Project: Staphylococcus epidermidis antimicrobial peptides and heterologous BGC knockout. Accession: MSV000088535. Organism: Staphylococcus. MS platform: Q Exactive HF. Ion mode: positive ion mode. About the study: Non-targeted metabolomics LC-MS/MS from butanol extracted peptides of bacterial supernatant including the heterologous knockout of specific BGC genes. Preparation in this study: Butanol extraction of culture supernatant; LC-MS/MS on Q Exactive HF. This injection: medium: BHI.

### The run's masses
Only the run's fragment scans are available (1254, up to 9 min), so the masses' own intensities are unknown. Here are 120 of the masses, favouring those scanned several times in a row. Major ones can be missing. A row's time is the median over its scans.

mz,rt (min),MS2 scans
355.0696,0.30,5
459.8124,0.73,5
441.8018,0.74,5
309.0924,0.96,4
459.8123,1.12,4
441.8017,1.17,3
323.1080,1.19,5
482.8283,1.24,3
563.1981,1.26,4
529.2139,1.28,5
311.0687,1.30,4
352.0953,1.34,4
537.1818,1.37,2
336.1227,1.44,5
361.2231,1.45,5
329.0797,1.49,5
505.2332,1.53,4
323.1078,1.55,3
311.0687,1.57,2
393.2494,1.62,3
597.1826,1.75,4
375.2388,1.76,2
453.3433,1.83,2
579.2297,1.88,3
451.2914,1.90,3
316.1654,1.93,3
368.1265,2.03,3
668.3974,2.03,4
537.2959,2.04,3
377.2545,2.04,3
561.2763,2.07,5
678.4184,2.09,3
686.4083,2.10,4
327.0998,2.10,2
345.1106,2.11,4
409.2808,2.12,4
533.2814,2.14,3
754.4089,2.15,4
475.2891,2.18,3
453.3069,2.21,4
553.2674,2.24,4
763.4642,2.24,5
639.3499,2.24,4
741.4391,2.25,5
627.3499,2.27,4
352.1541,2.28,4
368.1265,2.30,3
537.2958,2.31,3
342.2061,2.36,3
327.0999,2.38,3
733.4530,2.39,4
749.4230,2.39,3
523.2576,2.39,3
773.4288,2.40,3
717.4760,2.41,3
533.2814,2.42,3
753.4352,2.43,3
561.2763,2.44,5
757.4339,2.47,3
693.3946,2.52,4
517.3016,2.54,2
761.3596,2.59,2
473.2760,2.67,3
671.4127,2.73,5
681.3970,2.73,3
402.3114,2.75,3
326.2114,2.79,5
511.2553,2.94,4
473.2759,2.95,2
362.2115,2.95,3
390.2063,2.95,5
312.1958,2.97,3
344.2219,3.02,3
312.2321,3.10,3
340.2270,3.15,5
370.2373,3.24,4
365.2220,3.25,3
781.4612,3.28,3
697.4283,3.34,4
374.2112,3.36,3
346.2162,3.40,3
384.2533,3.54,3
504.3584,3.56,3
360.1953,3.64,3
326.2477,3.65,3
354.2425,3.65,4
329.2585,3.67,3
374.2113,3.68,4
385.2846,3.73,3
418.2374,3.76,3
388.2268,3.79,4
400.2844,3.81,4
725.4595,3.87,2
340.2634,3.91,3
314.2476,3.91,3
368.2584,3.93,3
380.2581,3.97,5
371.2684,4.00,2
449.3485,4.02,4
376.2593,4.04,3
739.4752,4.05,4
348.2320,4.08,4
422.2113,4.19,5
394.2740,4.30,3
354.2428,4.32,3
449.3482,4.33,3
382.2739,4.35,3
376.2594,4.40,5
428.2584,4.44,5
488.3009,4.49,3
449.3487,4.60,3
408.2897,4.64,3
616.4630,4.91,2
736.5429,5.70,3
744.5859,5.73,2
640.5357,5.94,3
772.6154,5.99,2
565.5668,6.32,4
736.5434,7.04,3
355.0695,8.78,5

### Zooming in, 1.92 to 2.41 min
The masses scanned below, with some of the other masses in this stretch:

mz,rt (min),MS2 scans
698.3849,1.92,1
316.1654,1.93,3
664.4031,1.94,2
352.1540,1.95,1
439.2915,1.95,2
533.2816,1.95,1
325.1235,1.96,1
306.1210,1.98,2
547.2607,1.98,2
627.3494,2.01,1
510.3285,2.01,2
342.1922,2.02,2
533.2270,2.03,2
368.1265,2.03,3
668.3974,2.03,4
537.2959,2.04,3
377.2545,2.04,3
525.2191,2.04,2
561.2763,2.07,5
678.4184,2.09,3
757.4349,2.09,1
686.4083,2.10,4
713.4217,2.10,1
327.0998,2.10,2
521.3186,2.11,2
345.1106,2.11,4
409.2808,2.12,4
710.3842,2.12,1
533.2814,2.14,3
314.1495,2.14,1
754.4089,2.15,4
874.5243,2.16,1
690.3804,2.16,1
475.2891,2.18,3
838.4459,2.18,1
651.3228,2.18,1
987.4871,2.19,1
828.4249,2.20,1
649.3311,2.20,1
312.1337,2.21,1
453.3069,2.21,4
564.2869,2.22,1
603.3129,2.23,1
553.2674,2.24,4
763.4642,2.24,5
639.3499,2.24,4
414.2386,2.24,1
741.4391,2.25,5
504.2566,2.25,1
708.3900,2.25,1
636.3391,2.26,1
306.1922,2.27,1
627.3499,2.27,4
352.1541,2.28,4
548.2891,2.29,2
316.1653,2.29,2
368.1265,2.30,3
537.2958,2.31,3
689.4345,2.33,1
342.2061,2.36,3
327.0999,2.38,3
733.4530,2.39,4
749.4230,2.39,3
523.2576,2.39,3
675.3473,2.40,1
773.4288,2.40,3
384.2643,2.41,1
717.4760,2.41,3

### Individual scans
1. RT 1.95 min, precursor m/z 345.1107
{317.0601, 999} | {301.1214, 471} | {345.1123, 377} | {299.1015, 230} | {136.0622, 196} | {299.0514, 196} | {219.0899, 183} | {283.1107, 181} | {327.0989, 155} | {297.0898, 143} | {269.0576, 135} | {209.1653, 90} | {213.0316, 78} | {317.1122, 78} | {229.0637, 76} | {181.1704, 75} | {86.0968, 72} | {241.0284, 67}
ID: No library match. No confident formula. Losses from the precursor: CO2 to 301.1214. Low-mass fragments fit 136.0622 C5H6N5+, 86.0968 C5H12N+.

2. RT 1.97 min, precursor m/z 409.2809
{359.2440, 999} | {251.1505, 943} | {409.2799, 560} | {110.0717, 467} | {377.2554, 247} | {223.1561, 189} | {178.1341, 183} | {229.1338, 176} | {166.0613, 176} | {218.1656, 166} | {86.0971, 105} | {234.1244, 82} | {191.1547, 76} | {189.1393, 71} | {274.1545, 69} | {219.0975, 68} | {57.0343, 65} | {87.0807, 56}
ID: Tentative composition C21H37N4O4+.
Peaks:
  409.2799: precursor
  377.2554: C20H33N4O3+ (loss of CH4O)
  359.2440: C20H31N4O2+
  251.1505: C12H19N4O2+
  234.1244: C12H16N3O2+
  223.1561: C11H19N4O+
  218.1656: C13H20N3+
  191.1547: C12H19N2+
  189.1393: C12H17N2+
  178.1341: C10H16N3+
  166.0613: C7H8N3O2+
  110.0717: C5H8N3+
  87.0807: C5H11O+
  86.0971: C5H12N+
  57.0343: C3H5O+

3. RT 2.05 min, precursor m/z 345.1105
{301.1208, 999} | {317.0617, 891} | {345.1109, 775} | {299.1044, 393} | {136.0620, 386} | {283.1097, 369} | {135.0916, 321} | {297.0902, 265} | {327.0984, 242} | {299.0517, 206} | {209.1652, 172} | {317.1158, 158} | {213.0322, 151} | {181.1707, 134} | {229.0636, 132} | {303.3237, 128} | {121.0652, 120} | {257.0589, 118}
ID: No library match. No confident formula. Losses from the precursor: CO to 317.1158, CO2 to 301.1208. Low-mass fragments fit 136.0620 C5H6N5+, 135.0916 C8H11N2+, 121.0652 C8H9O+.

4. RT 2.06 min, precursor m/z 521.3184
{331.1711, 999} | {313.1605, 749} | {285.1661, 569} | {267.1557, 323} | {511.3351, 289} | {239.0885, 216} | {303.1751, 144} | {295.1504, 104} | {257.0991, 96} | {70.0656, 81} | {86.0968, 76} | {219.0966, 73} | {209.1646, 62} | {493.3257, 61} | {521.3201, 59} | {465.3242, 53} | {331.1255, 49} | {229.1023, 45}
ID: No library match. No confident formula. Low-mass fragments fit 86.0968 C5H12N+, 70.0656 C4H8N+.

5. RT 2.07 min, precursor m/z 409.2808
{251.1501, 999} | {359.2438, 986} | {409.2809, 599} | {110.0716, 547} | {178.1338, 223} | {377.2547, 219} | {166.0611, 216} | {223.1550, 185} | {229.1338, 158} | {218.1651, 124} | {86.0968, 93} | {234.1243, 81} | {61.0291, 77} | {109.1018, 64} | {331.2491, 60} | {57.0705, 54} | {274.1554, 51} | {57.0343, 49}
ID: Tentative composition C21H37N4O4+.
Peaks:
  409.2809: precursor
  377.2547: C20H33N4O3+ (loss of CH4O)
  331.2491: C19H31N4O+ (loss of C2H6O3)
  251.1501: C12H19N4O2+
  234.1243: C12H16N3O2+
  223.1550: C11H19N4O+
  218.1651: C13H20N3+
  178.1338: C10H16N3+
  166.0611: C7H8N3O2+
  110.0716: C5H8N3+
  109.1018: C8H13+
  86.0968: C5H12N+
  61.0291: C2H5O2+
  57.0705: C4H9+
  57.0343: C3H5O+

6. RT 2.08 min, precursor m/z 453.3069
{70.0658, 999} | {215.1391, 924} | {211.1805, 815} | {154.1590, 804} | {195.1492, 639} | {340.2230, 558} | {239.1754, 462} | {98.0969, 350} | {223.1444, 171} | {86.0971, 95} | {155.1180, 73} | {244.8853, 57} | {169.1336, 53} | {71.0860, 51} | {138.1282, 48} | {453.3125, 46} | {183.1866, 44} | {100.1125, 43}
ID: Likely formula C23H40N4O5 ([M+H]+, ion C23H41N4O5+).
Peaks:
  453.3125: precursor
  340.2230: C17H30N3O4+
  239.1754: C13H23N2O2+
  223.1444: C12H19N2O2+
  215.1391: C10H19N2O3+
  211.1805: C12H23N2O+
  195.1492: C11H19N2O+
  183.1866: C11H23N2+
  169.1336: C9H17N2O+
  155.1180: C8H15N2O+
  154.1590: C10H20N+
  138.1282: C9H16N+
  100.1125: C6H14N+
  98.0969: C6H12N+
  86.0971: C5H12N+
  71.0860: C5H11+
  70.0658: C4H8N+

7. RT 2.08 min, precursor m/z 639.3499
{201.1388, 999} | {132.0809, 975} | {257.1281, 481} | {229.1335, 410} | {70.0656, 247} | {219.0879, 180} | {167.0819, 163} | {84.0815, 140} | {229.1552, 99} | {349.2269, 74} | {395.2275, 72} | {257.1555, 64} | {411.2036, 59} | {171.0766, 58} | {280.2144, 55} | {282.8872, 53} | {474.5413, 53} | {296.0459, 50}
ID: Likely formula C33H46N6O7 ([M+H]+, ion C33H47N6O7+).
Peaks:
  411.2036: C22H27N4O4+
  280.2144: C14H26N5O+
  257.1281: C13H15N5O+•
  229.1552: C11H21N2O3+
  229.1335: C14H17N2O+
  201.1388: C13H17N2+
  171.0766: C7H11N2O3+
  167.0819: C8H11N2O2+
  132.0809: C9H10N+
  84.0815: C5H10N+
  70.0656: C4H8N+

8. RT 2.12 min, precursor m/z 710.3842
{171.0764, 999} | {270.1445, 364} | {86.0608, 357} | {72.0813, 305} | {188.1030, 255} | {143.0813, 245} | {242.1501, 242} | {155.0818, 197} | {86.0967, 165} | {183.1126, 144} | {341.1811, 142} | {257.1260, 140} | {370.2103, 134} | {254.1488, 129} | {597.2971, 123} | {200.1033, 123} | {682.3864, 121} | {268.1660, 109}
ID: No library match. No confident formula. Low-mass fragments fit 171.0764 C7H11N2O3+, 155.0818 C7H11N2O2+, 86.0967 C5H12N+, 86.0608 C4H8NO+, 72.0813 C4H10N+.

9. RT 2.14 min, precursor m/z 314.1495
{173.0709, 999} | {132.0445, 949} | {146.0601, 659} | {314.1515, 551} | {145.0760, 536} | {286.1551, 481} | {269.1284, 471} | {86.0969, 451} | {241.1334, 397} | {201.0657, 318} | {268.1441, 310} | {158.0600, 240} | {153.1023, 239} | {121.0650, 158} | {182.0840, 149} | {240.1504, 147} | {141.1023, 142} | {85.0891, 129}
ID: The ion is C17H20N3O3+.
Peaks:
  314.1515: precursor
  286.1551: C16H20N3O2+ (loss of CO)
  269.1284: C16H17N2O2+ (loss of CH3NO)
  241.1334: C15H17N2O+ (loss of C2H3NO2)
  240.1504: C15H18N3+ (loss of C2H2O3)
  201.0657: C11H9N2O2+
  182.0840: C12H10N2+•
  173.0709: C10H9N2O+
  158.0600: C10H8NO+
  153.1023: C8H13N2O+
  146.0601: C9H8NO+
  145.0760: C9H9N2+
  141.1023: C7H13N2O+
  132.0445: C8H6NO+
  121.0650: C8H9O+
  86.0969: C5H12N+

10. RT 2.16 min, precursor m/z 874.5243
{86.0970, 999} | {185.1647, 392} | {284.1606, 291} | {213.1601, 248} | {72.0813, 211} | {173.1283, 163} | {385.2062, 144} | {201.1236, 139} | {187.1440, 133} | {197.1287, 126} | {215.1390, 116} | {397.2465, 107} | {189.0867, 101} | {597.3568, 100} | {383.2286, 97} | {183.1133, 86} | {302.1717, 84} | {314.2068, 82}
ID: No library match. No confident formula. Low-mass fragments fit 86.0970 C5H12N+, 72.0813 C4H10N+.

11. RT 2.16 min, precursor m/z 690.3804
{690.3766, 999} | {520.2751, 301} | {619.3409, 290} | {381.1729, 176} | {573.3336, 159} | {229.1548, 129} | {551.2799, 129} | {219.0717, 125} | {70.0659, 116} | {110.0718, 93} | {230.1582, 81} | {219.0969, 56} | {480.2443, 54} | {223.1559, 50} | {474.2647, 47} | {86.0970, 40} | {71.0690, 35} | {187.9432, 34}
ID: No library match. No confident formula. Low-mass fragments fit 110.0718 C5H8N3+, 86.0970 C5H12N+.

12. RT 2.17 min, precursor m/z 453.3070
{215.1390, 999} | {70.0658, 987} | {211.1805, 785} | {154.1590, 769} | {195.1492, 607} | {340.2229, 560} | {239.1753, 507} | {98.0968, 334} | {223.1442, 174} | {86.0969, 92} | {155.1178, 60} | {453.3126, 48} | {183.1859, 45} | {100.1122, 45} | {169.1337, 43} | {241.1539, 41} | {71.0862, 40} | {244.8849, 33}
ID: Likely formula C23H40N4O5 ([M+H]+, ion C23H41N4O5+).
Peaks:
  453.3126: precursor
  239.1753: C13H23N2O2+
  223.1442: C12H19N2O2+
  215.1390: C10H19N2O3+
  211.1805: C12H23N2O+
  195.1492: C11H19N2O+
  183.1859: C11H23N2+
  169.1337: C9H17N2O+
  155.1178: C8H15N2O+
  154.1590: C10H20N+
  100.1122: C6H14N+
  98.0968: C6H12N+
  86.0969: C5H12N+
  71.0862: C5H11+
  70.0658: C4H8N+

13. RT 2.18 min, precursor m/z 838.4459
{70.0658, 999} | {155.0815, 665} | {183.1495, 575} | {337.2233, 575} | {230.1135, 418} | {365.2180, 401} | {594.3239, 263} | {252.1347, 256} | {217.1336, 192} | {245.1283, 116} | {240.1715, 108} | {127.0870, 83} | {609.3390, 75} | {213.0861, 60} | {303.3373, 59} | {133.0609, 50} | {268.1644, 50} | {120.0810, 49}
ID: [M+H]+ of C41H59N9O10; a weak lead is CCC(C)C(NC(=O)C1CCCN1C(=O)CNC(=O)C1CCCN1C(=O)C(Cc1ccccc1)NC(=O)C1CCCN1)C(=O)N1CCCC1C(=O)NC(CC(N)=O)C(=O)O or something close to it.
Chance of each structure for C41H59N9O10 [M+H]+:
  CCC(C)C(NC(=O)C1CCCN1C(=O)CNC(=O)C1CCCN1C(=O)C(Cc1ccccc1)NC(=O)C1CCCN1)C(=O)N1CCCC1C(=O)NC(CC(N)=O)C(=O)O 42%
  CC(C)CC(NC(=O)C1CCCN1C(=O)CNC(=O)C1CCCN1C(=O)C(Cc1ccccc1)NC(=O)C1CCCN1)C(=O)N1CCCC1C(=O)NC(CC(N)=O)C(=O)O (in silico) 3%
  something else 55%
Peaks:
  365.2180: C17H33O8+
  268.1644: C9H18N9O+
  252.1347: C12H18N3O3+
  245.1283: C14H17N2O2+
  240.1715: C12H22N3O2+
  230.1135: C9H16N3O4+
  217.1336: C13H17N2O+
  183.1495: C10H19N2O+
  155.0815: C7H11N2O2+
  133.0609: C4H9N2O3+
  127.0870: C6H11N2O+
  120.0810: C8H10N+
  70.0658: C4H8N+

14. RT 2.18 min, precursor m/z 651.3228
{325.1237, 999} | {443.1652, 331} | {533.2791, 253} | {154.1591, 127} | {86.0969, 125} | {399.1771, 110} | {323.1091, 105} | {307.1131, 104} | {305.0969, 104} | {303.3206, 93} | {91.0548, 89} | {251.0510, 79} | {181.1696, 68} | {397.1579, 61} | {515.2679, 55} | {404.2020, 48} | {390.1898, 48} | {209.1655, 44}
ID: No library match. No confident formula. Low-mass fragments fit 154.1591 C10H20N+, 91.0548 C7H7+, 86.0969 C5H12N+.

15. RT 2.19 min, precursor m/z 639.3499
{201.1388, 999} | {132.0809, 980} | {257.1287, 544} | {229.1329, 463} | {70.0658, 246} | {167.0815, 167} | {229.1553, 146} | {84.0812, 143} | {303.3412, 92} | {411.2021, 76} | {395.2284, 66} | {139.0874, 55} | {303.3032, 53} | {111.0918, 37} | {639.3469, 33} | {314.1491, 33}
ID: Likely formula C33H46N6O7 ([M+H]+, ion C33H47N6O7+).
Peaks:
  639.3469: precursor
  257.1287: C15H17N2O2+
  229.1553: C11H21N2O3+
  229.1329: C12H15N5+•
  201.1388: C13H17N2+
  167.0815: C8H11N2O2+
  139.0874: C7H11N2O+
  132.0809: C9H10N+
  84.0812: C5H10N+
  70.0658: C4H8N+

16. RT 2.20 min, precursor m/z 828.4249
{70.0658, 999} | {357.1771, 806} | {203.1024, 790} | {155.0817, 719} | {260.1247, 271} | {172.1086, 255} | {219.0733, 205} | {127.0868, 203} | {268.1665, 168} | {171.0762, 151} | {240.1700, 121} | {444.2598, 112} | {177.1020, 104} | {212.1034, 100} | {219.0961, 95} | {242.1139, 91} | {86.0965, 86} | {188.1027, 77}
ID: Likely formula C39H57N9O11 ([M+H]+, ion C39H58N9O11+).
Peaks:
  444.2598: C22H38NO8+
  268.1665: C13H22N3O3+
  260.1247: C10H18N3O5+
  242.1139: C10H16N3O4+
  240.1700: C10H20N6O+•
  219.0733: C6H11N4O5+
  212.1034: C9H14N3O3+
  203.1024: C8H15N2O4+
  188.1027: C7H14N3O3+
  177.1020: C10H13N2O+
  172.1086: C7H14N3O2+
  171.0762: C7H11N2O3+
  155.0817: C7H11N2O2+
  127.0868: C6H11N2O+
  86.0965: C5H12N+
  70.0658: C4H8N+

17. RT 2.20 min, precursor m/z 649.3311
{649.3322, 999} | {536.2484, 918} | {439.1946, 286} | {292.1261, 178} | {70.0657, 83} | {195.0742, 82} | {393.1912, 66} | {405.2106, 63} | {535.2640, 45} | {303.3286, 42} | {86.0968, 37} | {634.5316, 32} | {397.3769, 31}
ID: [M+Na]+ of C32H46N6O7; a weak lead is Isoleucine, L-prolyl-phenylalanyl-prolylglycyl-prolyl-, CCC(C)C(NC(=O)C1CCCN1C(=O)CNC(=O)C1CCCN1C(=O)C(Cc1ccccc1)NC(=O)C1CCCN1)C(=O)O or something close to it.
Peaks:
  649.3322: precursor
  536.2484: C26H35N5NaO6+
  535.2640: C26H36N6NaO5+
  439.1946: C18H27N6O7+
  405.2106: C15H29N6O7+
  292.1261: C9H18N5O6+
  195.0742: C7H12N2NaO3+
  86.0968: C5H12N+
  70.0657: C4H8N+

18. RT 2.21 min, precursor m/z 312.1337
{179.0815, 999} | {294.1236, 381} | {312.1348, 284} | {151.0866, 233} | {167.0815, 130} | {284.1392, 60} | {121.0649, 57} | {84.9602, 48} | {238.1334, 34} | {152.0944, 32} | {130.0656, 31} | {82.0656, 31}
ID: Likely formula C17H17N3O3 ([M+H]+, ion C17H18N3O3+).
Peaks:
  312.1348: precursor
  294.1236: C17H16N3O2+ (loss of H2O)
  284.1392: C16H18N3O2+ (loss of CO)
  179.0815: C9H11N2O2+
  167.0815: C8H11N2O2+
  151.0866: C8H11N2O+
  121.0649: C8H9O+

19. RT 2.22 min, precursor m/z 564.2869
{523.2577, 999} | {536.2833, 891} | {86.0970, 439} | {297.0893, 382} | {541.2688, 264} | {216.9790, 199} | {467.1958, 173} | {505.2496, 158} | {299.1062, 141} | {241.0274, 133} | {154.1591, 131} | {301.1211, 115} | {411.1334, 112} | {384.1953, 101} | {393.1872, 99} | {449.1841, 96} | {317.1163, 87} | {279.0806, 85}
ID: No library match. No confident formula. Low-mass fragments fit 154.1591 C10H20N+, 86.0970 C5H12N+.

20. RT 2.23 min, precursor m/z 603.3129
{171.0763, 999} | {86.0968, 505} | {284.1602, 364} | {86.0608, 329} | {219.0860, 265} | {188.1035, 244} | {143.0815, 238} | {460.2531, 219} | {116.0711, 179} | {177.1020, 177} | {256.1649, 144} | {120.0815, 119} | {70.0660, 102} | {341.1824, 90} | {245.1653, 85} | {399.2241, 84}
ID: Likely formula C29H42N6O8 ([M+H]+, ion C29H43N6O8+).
Peaks:
  460.2531: C20H36N4O8+•
  399.2241: C18H31N4O6+
  341.1824: C15H25N4O5+
  284.1602: C11H20N6O3+•
  256.1649: C10H20N6O2+•
  245.1653: C15H21N2O+
  188.1035: C7H14N3O3+
  177.1020: C10H13N2O+
  171.0763: C7H11N2O3+
  143.0815: C6H11N2O2+
  120.0815: C8H10N+
  116.0711: C5H10NO2+
  86.0968: C5H12N+
  86.0608: C4H8NO+
  70.0660: C4H8N+

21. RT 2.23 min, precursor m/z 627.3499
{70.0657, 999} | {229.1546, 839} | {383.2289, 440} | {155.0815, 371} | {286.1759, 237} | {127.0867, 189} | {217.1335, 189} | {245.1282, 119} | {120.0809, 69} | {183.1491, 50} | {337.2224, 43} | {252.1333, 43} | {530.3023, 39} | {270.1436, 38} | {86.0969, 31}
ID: Elutes with scan 17, and together they fit one molecule, C32H46N6O7, as [M+Na]+ there and [M+H]+ here. Likely Isoleucine, L-prolyl-phenylalanyl-prolylglycyl-prolyl-, CCC(C)C(NC(=O)C1CCCN1C(=O)CNC(=O)C1CCCN1C(=O)C(Cc1ccccc1)NC(=O)C1CCCN1)C(=O)O or a close isomer (C32H46N6O7, [M+H]+).
Peaks:
  383.2289: C18H31N4O5+
  337.2224: C16H33O7+
  286.1759: C11H22N6O3+•
  229.1546: C11H21N2O3+
  217.1335: C13H17N2O+
  183.1491: C10H19N2O+
  155.0815: C7H11N2O2+
  127.0867: C6H11N2O+
  120.0809: C8H10N+
  70.0657: C4H8N+

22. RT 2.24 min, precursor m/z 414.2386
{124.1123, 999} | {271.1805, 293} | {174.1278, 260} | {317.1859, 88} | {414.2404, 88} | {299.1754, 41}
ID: Formula C23H31N3O4 ([M+H]+), rings plus double bonds: 10. No structure assigned.
Peaks:
  414.2404: precursor
  317.1859: C18H25N2O3+ (loss of C5H7NO)
  299.1754: C18H23N2O2+
  271.1805: C17H23N2O+
  174.1278: C12H16N+
  124.1123: C8H14N+

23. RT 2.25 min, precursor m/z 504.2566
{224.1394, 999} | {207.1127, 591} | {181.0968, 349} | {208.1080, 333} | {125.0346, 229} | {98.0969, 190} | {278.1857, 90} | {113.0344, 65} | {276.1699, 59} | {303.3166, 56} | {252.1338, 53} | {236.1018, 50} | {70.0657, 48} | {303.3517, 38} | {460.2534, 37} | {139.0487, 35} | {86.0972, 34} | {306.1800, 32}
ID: C26H33F3N5O2+ fits the precursor's mass; [M+H]+ of C26H32F3N5O2. Structure not assigned.
Peaks:
  236.1018: C9H13F3N3O+
  224.1394: C11H18N3O2+
  208.1080: C10H14N3O2+
  207.1127: C11H15N2O2+
  181.0968: C9H13N2O2+
  125.0346: C5H5N2O2+
  113.0344: C4H5N2O2+
  98.0969: C6H12N+
  70.0657: C4H8N+

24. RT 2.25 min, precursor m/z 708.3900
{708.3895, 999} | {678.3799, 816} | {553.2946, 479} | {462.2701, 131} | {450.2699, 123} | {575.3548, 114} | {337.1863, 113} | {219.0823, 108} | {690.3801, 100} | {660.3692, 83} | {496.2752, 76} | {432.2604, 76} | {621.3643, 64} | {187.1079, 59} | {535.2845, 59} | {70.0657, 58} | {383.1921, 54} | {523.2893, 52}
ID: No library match. No confident formula. Losses from the precursor: H2O to 690.3801. Low-mass fragments fit 70.0657 C4H8N+.

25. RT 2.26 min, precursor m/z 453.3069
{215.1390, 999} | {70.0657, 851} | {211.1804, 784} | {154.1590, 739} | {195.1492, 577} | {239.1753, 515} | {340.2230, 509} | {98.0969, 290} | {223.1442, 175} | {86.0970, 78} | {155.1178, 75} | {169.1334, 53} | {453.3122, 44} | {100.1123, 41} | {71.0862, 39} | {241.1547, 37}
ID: Likely formula C23H40N4O5 ([M+H]+, ion C23H41N4O5+).
Peaks:
  453.3122: precursor
  340.2230: C17H30N3O4+
  239.1753: C13H23N2O2+
  223.1442: C12H19N2O2+
  215.1390: C10H19N2O3+
  211.1804: C12H23N2O+
  195.1492: C11H19N2O+
  169.1334: C9H17N2O+
  155.1178: C8H15N2O+
  154.1590: C10H20N+
  100.1123: C6H14N+
  98.0969: C6H12N+
  86.0970: C5H12N+
  70.0657: C4H8N+

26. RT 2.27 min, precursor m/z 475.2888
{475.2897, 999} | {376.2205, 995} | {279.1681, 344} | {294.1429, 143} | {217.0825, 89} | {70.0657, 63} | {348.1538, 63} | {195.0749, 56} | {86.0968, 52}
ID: Appears at about the same time as scan 6, and the two masses fit one molecule, C23H40N4O5, as [M+H]+ there and [M+Na]+ here. So this ion is probably C23H40N4NaO5+.

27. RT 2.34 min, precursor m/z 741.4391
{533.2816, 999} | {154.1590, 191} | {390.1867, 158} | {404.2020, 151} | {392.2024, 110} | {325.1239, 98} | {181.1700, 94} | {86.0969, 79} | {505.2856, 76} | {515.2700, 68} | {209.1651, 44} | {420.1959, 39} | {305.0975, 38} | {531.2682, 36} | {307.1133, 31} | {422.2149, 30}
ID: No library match. No confident formula. Low-mass fragments fit 154.1590 C10H20N+, 86.0969 C5H12N+.

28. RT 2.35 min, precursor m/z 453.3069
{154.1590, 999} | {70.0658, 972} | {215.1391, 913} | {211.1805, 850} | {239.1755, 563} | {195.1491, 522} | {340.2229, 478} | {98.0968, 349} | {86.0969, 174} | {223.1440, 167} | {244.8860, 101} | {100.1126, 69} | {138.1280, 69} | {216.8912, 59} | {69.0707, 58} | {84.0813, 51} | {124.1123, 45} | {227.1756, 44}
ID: Likely formula C23H40N4O5 ([M+H]+, ion C23H41N4O5+).
Peaks:
  239.1755: C13H23N2O2+
  227.1756: C12H23N2O2+
  223.1440: C12H19N2O2+
  215.1391: C10H19N2O3+
  211.1805: C12H23N2O+
  195.1491: C11H19N2O+
  154.1590: C10H20N+
  138.1280: C9H16N+
  124.1123: C8H14N+
  100.1126: C6H14N+
  98.0968: C6H12N+
  86.0969: C5H12N+
  84.0813: C5H10N+
  70.0658: C4H8N+
  69.0707: C5H9+

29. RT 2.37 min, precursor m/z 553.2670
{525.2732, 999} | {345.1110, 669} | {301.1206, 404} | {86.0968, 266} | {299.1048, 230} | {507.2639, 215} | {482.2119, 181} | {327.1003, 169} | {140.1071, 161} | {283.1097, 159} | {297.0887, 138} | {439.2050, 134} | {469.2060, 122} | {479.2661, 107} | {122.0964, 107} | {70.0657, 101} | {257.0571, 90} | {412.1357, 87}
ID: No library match. Candidate ion formulas, none certain: C28H42ClN2O7+, score 0.13; C32H38N2NaO5+, score 0.10. Losses from the precursor: CO to 525.2732, CH2O2 to 507.2639. Low-mass fragments fit 140.1071 C8H14NO+, 122.0964 C8H12N+, 86.0968 C5H12N+, 70.0657 C4H8N+.

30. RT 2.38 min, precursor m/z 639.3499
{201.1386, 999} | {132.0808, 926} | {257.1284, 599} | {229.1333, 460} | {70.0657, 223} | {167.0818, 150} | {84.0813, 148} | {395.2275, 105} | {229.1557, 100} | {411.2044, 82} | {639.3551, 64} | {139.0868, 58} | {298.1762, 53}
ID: Likely formula C33H46N6O7 ([M+H]+, ion C33H47N6O7+).
Peaks:
  639.3551: precursor
  411.2044: C22H27N4O4+
  298.1762: C14H24N3O4+
  257.1284: C15H17N2O2+
  229.1557: C11H21N2O3+
  229.1333: C14H17N2O+
  201.1386: C13H17N2+
  167.0818: C8H11N2O2+
  139.0868: C7H11N2O+
  132.0808: C9H10N+
  84.0813: C5H10N+
  70.0657: C4H8N+

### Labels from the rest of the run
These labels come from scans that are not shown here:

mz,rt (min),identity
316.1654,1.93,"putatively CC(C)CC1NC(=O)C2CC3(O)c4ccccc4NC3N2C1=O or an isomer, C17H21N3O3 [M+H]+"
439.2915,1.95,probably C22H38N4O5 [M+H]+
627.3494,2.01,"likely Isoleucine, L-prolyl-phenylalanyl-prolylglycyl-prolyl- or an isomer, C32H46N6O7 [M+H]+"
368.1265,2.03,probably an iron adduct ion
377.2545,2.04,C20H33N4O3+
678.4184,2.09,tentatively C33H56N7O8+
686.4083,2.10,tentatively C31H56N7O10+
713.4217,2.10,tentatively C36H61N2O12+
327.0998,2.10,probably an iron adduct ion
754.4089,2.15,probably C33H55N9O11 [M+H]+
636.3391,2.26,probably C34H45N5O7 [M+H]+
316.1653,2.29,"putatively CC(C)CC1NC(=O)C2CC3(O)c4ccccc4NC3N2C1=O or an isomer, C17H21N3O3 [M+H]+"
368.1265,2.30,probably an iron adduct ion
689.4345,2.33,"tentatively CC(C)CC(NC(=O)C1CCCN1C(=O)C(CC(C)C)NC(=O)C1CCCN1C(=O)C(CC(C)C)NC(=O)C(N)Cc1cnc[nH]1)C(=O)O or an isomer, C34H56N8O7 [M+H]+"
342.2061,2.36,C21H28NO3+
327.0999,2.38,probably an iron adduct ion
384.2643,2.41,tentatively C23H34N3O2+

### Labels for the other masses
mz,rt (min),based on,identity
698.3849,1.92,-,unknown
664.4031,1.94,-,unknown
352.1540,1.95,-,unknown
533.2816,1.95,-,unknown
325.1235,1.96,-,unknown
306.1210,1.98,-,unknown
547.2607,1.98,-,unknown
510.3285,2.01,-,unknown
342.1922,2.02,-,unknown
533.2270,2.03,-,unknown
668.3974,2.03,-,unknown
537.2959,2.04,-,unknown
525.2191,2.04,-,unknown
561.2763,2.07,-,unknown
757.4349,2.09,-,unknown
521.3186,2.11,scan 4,unknown
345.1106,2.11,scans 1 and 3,unknown
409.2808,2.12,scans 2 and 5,tentatively C21H37N4O4+
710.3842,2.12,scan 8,unknown
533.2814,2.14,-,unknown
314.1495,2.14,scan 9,C17H20N3O3+
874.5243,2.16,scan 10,unknown
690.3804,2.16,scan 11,unknown
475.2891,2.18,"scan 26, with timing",probably [M+Na]+ of the molecule that gives 453.3069 (C23H40N4O5)
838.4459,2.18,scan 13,"tentatively CCC(C)C(NC(=O)C1CCCN1C(=O)CNC(=O)C1CCCN1C(=O)C(Cc1ccccc1)NC(=O)C1CCCN1)C(=O)N1CCCC1C(=O)NC(CC(N)=O)C(=O)O or an isomer, C41H59N9O10 [M+H]+"
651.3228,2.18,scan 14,unknown
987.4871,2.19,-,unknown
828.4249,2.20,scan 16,probably C39H57N9O11 [M+H]+
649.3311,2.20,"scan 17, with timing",probably [M+Na]+ of the molecule that gives 627.3499 (C32H46N6O7)
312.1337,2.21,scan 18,probably C17H17N3O3 [M+H]+
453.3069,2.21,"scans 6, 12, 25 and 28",probably C23H40N4O5 [M+H]+
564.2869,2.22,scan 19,unknown
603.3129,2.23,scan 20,probably C29H42N6O8 [M+H]+
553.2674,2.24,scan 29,unknown
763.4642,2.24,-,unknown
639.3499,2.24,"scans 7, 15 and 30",probably C33H46N6O7 [M+H]+
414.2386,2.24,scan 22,probably C23H31N3O4 [M+H]+
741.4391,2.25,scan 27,unknown
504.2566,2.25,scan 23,probably C26H32F3N5O2 [M+H]+
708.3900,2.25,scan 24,unknown
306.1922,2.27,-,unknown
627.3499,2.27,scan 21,"likely Isoleucine, L-prolyl-phenylalanyl-prolylglycyl-prolyl- or an isomer, C32H46N6O7 [M+H]+"
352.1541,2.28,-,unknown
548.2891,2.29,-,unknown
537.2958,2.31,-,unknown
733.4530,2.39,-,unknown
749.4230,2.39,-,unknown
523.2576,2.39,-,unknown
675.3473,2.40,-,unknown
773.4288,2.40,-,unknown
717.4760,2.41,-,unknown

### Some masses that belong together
- At 2.21 min, 2 masses probably come from one molecule, C23H40N4O5: 453.3069 [M+H]+ and 475.2891 [M+Na]+.
- At 2.27 min, 2 masses probably come from one molecule, likely Isoleucine, L-prolyl-phenylalanyl-prolylglycyl-prolyl- or an isomer (C32H46N6O7): 627.3499 [M+H]+ and 649.3311 [M+Na]+.